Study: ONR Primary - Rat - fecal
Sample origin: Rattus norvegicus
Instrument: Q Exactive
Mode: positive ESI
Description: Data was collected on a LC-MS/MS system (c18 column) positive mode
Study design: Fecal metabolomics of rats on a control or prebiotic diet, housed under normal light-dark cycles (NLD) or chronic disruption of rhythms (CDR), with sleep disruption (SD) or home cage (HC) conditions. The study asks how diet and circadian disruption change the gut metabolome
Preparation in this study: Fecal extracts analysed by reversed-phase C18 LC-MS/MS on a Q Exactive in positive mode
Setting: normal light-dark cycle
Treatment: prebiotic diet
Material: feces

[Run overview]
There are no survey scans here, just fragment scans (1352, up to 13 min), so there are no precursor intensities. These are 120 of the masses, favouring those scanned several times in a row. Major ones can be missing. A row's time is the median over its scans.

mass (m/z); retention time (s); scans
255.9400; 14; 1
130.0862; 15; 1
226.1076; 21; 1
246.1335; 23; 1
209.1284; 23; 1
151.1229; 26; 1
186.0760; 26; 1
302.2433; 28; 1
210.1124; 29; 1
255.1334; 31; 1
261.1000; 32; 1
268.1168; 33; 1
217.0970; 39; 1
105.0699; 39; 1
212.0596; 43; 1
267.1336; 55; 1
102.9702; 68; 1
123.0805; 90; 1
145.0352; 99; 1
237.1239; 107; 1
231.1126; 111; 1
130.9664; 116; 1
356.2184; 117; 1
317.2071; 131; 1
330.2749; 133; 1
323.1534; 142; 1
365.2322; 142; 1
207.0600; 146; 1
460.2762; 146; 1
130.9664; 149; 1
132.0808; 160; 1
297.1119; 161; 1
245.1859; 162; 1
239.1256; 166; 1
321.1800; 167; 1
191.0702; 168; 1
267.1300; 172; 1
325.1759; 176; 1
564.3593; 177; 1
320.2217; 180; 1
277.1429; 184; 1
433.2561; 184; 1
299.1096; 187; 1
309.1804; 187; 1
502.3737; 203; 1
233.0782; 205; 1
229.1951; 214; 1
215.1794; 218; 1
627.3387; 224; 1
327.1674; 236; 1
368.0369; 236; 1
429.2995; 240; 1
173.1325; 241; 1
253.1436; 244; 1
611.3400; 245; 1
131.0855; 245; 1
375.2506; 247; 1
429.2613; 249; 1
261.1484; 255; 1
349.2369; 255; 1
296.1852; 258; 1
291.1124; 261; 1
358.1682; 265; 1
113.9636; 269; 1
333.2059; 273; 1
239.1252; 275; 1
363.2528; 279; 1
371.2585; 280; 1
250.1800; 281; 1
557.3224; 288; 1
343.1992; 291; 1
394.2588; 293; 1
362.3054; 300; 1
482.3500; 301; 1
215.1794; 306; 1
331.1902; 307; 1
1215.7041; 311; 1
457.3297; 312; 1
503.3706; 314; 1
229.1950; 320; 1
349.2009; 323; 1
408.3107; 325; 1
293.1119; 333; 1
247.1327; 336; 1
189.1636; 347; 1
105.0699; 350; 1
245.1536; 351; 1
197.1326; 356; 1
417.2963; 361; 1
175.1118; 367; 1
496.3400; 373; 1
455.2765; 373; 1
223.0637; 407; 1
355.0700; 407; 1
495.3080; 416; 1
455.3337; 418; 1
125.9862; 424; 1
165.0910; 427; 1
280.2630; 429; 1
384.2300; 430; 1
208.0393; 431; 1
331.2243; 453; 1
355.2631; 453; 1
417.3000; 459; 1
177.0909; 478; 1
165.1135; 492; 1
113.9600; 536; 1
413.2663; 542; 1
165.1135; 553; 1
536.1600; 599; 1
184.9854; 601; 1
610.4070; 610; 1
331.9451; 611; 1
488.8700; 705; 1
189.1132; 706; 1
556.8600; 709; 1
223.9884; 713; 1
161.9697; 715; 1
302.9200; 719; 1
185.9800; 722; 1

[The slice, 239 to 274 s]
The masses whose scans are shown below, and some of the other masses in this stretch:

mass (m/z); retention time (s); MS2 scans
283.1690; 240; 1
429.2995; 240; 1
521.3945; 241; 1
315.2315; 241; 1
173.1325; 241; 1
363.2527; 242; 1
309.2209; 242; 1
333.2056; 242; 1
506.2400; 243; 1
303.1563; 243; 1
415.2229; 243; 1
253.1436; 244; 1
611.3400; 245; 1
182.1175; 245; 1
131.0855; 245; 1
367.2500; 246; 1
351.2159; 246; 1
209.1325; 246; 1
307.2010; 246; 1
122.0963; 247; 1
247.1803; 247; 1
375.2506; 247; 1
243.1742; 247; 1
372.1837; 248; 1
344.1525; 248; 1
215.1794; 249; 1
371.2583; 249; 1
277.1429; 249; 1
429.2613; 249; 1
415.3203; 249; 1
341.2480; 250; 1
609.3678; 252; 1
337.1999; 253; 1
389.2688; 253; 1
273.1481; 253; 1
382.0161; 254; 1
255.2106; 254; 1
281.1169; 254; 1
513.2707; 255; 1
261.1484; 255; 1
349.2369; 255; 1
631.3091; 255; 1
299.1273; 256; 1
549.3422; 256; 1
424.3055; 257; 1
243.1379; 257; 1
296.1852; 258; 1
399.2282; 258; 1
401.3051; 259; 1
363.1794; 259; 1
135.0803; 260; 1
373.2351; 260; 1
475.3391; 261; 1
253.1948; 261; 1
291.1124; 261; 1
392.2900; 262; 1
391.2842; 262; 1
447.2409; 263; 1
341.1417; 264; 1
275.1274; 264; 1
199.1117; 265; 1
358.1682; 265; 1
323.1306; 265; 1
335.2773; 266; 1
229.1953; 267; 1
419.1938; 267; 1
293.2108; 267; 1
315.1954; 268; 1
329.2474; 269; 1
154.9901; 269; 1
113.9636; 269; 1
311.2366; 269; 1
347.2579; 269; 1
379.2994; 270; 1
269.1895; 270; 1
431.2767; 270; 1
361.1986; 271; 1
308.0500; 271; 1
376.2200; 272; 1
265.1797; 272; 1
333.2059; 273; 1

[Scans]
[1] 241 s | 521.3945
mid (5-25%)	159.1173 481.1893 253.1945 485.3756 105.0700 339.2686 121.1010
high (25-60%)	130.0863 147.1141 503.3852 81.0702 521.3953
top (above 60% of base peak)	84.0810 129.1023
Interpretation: Ion C30H53N2O5+, likely [M+H]+ of C30H52N2O5; structure open. Class: Steroids and steroid derivatives.

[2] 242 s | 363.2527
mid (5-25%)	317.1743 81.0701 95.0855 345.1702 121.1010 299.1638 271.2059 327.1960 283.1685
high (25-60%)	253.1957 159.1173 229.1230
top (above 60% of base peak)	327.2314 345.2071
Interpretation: Losses from the precursor: 2 H2O to 327.2314. Ion C22H35O4+, likely [M+H]+ of C22H34O4; structure open. Class: Steroids and steroid derivatives.

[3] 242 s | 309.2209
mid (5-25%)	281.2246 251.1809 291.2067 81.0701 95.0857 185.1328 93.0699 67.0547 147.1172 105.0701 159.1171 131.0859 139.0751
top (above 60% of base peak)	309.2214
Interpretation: Ion formula C22H29O+; adduct and structure open. This scan alone may not settle the call.

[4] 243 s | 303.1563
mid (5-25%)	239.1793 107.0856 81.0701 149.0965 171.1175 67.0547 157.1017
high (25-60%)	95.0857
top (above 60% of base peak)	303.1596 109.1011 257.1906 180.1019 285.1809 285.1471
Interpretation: Losses from the precursor: H2O to 285.1471. Small ions: 149.0965 C10H13O+, 109.1011 C8H13+, 107.0856 C8H11+, 95.0857 C7H11+, 81.0701 C6H9+.

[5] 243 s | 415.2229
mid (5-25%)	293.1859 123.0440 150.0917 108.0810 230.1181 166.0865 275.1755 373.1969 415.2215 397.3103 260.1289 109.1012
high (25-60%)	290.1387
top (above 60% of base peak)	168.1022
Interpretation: Tentative composition C23H31N2O5+.

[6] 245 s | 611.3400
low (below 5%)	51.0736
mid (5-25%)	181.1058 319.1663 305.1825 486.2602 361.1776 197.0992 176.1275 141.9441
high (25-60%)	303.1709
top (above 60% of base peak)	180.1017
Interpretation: Ion C33H47N4O7+, likely [M+H]+ of C33H46N4O7; structure open. Class: Tetrapyrroles and derivatives.

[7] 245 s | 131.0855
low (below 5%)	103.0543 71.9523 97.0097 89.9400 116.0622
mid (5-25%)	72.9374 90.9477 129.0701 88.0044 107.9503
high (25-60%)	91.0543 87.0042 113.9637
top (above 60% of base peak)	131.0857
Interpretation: Losses from the precursor: C2H4 to 103.0543. Tentative composition C10H11+.

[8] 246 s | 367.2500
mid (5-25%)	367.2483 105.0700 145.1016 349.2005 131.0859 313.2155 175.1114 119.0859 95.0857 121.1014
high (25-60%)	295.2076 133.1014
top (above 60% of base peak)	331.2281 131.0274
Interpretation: Small ions: 145.1016 C11H13+, 133.1014 C10H13+, 131.0859 C10H11+, 119.0859 C9H11+, 105.0700 C8H9+.

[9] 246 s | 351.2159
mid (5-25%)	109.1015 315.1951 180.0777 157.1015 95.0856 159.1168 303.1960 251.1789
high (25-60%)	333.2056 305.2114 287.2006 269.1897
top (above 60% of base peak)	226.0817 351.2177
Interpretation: Losses from the precursor: H2O to 333.2056, 2 H2O to 315.1951, CH2O2 to 305.2114, CH2O2 + H2O to 287.2006. Ion C20H31O5+, likely [M+H]+ of C20H30O5; structure open.

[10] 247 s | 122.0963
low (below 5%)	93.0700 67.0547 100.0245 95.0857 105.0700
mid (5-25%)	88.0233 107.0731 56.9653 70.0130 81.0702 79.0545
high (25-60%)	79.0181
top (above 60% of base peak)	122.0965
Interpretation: Ion C8H12N+, likely [M+H]+ of C8H11N; structure open.

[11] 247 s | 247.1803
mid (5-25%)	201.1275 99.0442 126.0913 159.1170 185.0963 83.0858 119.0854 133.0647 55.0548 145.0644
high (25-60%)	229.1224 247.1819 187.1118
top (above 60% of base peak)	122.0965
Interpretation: Ion formula C15H23N2O+; adduct and structure open. This scan alone may not settle the call.

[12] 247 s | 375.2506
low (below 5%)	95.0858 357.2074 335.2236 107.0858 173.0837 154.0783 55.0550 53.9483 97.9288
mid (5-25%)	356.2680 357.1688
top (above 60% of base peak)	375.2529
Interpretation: Tentative composition C21H36NaO4+. This scan alone may not settle the call.

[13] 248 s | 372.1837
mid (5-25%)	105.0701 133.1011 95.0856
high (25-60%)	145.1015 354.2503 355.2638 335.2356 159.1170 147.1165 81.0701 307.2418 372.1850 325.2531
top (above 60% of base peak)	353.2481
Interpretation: Small ions: 159.1170 C12H15+, 147.1165 C11H15+, 145.1015 C11H13+, 105.0701 C8H9+, 81.0701 C6H9+.

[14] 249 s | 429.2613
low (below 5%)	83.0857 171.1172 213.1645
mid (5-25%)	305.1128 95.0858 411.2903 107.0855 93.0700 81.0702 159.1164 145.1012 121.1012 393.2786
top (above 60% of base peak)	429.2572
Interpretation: Small ions: 159.1164 C12H15+, 107.0855 C8H11+, 95.0858 C7H11+, 93.0700 C7H9+, 81.0702 C6H9+.

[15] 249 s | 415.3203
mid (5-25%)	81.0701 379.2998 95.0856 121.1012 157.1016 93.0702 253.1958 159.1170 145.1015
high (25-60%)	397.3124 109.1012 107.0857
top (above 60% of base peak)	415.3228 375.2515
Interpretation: Losses from the precursor: 2 H2O to 379.2998. Ion formula C27H43O3+; adduct and structure open. Class: Steroids and steroid derivatives.
Structure candidates for C27H42O3 [M+H]+, most likely first:
11% CC1CCC2(OC1)OC1CC3C4CC=C5CC(O)CCC5(C)C4CCC3C1(C)C2C
5% Pseudodiosgenin, CC1=C(CCC(C)CO)OC2CC3C4CC=C5CC(O)CCC5(C)C4CCC3(C)C12
84% not listed

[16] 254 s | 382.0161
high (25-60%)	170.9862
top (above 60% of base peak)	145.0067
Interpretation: [M+H]+ of C14H11N3O6S2, probably 5'-Carboxy meloxicam, CN1C(C(=O)Nc2ncc(C(=O)O)s2)=C(O)c2ccccc2S1(=O)=O. Class: Benzothiazines.
Structure candidates for C14H11N3O6S2 [M+H]+, most likely first:
78% 5'-Carboxy meloxicam, CN1C(C(=O)Nc2ncc(C(=O)O)s2)=C(O)c2ccccc2S1(=O)=O
22% not listed

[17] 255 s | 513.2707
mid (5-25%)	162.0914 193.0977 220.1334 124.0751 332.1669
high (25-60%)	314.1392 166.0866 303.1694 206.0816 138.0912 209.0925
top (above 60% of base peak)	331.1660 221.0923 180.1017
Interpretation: Small ions: 138.0912 C8H12NO+. Candidate ion formulas, none certain: C27H37N4O6+, score 0.10.

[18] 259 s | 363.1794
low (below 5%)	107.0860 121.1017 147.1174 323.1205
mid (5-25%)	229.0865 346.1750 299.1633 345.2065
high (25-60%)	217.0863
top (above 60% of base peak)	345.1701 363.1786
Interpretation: Ion formula C20H27O6+; adduct and structure open.

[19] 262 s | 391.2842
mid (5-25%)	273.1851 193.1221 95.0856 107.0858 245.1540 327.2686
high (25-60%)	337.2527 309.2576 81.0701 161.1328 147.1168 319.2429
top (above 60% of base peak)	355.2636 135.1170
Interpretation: Losses from the precursor: 2 H2O to 355.2636, 3 H2O to 337.2527, CH2O2 + H2O to 327.2686. Ion C24H39O4+, likely [M+H]+ of C24H38O4; structure open. Class: Steroids and steroid derivatives.

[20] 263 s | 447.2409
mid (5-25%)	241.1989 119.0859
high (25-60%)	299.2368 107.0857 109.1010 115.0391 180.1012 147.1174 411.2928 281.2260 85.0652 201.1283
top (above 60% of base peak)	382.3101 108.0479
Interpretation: Small ions: 147.1174 C11H15+, 115.0391 C5H7O3+, 109.1010 C8H13+, 107.0857 C8H11+, 85.0652 C5H9O+.

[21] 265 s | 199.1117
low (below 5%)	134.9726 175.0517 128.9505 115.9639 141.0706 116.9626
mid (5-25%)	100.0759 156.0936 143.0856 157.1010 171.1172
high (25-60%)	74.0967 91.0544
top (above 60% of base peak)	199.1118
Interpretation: Losses from the precursor: CO to 171.1172, C2H2O to 157.1010. Ion formula C14H15O+; adduct and structure open. This scan alone may not settle the call.

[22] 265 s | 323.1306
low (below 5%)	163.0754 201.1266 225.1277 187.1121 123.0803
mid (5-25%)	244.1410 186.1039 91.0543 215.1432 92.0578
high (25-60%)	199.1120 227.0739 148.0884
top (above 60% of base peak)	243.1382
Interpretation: Small ions: 91.0543 C7H7+. Candidate ion formulas, none certain: C17H23O4S+, score 0.24.

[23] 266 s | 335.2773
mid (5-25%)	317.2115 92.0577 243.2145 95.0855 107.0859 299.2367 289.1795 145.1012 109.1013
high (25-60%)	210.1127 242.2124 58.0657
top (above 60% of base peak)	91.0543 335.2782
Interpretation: Ion C21H36NO2+, likely [M]+ of C21H36NO2; structure open. The selected precursor is its M+1 isotope peak.

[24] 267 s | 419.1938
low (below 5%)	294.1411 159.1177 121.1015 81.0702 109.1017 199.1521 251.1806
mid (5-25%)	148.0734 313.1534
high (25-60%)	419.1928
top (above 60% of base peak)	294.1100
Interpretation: Ion C23H28N2NaO4+, likely [M+Na]+ of C23H28N2O4; structure open.

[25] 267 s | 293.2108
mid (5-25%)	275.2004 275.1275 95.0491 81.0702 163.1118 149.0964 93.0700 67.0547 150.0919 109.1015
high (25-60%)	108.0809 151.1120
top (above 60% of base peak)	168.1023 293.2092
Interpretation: Losses from the precursor: H2O to 275.2004. Small ions: 163.1118 C11H15O+, 151.1120 C10H15O+, 149.0964 C10H13O+, 95.0491 C6H7O+, 81.0702 C6H9+.

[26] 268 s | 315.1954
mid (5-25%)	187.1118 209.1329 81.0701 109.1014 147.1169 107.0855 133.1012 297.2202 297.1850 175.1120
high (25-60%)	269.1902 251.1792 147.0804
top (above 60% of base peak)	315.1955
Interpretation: Losses from the precursor: H2O to 297.1850, CH2O2 to 269.1902, CH2O2 + H2O to 251.1792. Ion C20H27O3+, likely [M+H]+ of C20H26O3; structure open. Class: Prenol lipids.

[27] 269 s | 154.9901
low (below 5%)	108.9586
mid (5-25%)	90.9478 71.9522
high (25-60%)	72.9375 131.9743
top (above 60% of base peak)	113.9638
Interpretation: Likely inorganic or metal-containing ion.

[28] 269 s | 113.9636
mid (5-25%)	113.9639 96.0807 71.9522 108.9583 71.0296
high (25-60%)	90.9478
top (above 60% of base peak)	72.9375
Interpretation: Reads as iron adduct ion (FeC2H4NO+).

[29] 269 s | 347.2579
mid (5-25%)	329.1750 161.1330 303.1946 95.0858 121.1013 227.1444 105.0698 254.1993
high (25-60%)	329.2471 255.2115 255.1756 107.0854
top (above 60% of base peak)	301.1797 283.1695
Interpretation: Losses from the precursor: H2O to 329.2471. Tentative composition C22H35O3+.

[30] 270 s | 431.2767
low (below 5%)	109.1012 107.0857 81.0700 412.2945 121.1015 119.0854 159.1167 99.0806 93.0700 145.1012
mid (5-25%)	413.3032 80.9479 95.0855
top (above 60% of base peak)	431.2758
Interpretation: Tentative composition C24H40NaO5+.

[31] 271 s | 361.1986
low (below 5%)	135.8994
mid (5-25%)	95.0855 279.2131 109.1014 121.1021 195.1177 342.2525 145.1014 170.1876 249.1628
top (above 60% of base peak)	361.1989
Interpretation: Tentative composition C19H30NaO5+.
Structure candidates for C19H30O5 [M+Na]+, most likely first:
17% CCC(=O)CC1OC2OC3(C)CCC4C(C)CCC(C1C)C24OO3
7% CC(C)CCC1C(=O)OC2OC3(C)CCC4C(C)CCC1C24OO3
76% not listed

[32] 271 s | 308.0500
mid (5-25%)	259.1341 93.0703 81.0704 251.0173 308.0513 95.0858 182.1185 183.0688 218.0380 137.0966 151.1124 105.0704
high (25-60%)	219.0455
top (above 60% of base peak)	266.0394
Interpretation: Losses from the precursor: C2H2O to 266.0394. Small ions: 105.0704 C8H9+, 95.0858 C7H11+, 93.0703 C7H9+, 81.0704 C6H9+. Candidate ion formulas, none certain: C15H15ClNO2S+, score 0.69. If right, neutral C15H14ClNO2S, [M+H]+.

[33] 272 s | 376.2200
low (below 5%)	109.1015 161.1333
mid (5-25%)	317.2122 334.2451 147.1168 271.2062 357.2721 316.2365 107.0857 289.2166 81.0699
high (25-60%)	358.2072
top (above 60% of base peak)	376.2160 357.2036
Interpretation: Small ions: 161.1333 C12H17+, 147.1168 C11H15+, 109.1015 C8H13+, 107.0857 C8H11+, 81.0699 C6H9+.

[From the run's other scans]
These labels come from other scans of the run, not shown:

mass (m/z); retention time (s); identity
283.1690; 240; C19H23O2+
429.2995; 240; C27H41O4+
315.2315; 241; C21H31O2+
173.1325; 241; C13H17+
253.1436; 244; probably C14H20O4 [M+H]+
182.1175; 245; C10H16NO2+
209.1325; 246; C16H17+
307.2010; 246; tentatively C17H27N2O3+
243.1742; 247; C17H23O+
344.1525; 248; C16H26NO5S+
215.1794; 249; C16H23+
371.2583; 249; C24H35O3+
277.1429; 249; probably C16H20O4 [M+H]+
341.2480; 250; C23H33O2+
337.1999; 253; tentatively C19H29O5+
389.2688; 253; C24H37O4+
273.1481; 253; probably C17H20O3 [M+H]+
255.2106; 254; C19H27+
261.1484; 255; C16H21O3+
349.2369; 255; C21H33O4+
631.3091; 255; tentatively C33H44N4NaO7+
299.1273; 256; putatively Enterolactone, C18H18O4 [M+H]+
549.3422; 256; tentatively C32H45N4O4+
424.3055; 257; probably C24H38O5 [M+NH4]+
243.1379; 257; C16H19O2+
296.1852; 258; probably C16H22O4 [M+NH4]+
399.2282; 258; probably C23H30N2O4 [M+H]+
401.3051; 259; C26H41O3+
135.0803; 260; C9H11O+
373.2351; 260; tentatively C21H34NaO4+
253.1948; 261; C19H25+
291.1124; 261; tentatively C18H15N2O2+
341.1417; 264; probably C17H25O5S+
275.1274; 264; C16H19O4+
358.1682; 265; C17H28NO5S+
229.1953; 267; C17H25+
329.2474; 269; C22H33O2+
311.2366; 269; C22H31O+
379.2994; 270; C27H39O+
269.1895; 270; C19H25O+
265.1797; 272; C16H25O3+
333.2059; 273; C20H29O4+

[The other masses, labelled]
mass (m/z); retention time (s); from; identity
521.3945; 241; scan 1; probably C30H52N2O5 [M+H]+
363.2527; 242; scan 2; probably C22H34O4 [M+H]+
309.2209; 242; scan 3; probably C22H29O+
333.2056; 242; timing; probably [M+H-H2O]+ of the molecule that gives 351.2159 (C20H30O5)
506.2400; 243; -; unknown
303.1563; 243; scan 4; unknown
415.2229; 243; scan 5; tentatively C23H31N2O5+
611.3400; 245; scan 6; probably C33H46N4O7 [M+H]+
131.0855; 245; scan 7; tentatively C10H11+
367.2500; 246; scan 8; unknown
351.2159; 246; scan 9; probably C20H30O5 [M+H]+
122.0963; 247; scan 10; probably C8H11N [M+H]+
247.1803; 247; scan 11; probably C15H23N2O+
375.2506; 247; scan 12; tentatively C21H36NaO4+
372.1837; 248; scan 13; unknown
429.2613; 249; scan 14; unknown
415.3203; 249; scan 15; C27H43O3+
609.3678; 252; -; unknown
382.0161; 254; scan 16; likely 5'-Carboxy meloxicam, C14H11N3O6S2 [M+H]+
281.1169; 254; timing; probably [M+H-H2O]+ of the molecule that gives 299.1273 (putatively Enterolactone)
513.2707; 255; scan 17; unknown
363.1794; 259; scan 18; C20H27O6+
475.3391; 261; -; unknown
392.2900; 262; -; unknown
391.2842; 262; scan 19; probably C24H38O4 [M+H]+
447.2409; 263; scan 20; unknown
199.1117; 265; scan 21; probably C14H15O+
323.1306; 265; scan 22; unknown
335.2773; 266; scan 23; perhaps an isotope peak of C21H36NO2+
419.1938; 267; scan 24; probably C23H28N2O4 [M+Na]+
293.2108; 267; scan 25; unknown
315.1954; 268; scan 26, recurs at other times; probably C20H26O3 [M+H]+ (perhaps background, or a peak's tail)
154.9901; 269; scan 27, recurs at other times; probably an inorganic or metal-containing ion (perhaps background, or a peak's tail)
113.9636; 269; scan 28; probably an iron adduct ion
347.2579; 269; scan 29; tentatively C22H35O3+
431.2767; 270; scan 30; tentatively C24H40NaO5+
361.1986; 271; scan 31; tentatively C19H30NaO5+
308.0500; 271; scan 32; unknown
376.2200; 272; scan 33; unknown

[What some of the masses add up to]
- At 246 s, 2 masses probably come from one molecule, C20H30O5: 351.2159 [M+H]+ and 333.2056 [M+H-H2O]+.
- At 256 s, 2 masses probably come from one molecule, putatively Enterolactone (C18H18O4): 299.1273 [M+H]+ and 281.1169 [M+H-H2O]+.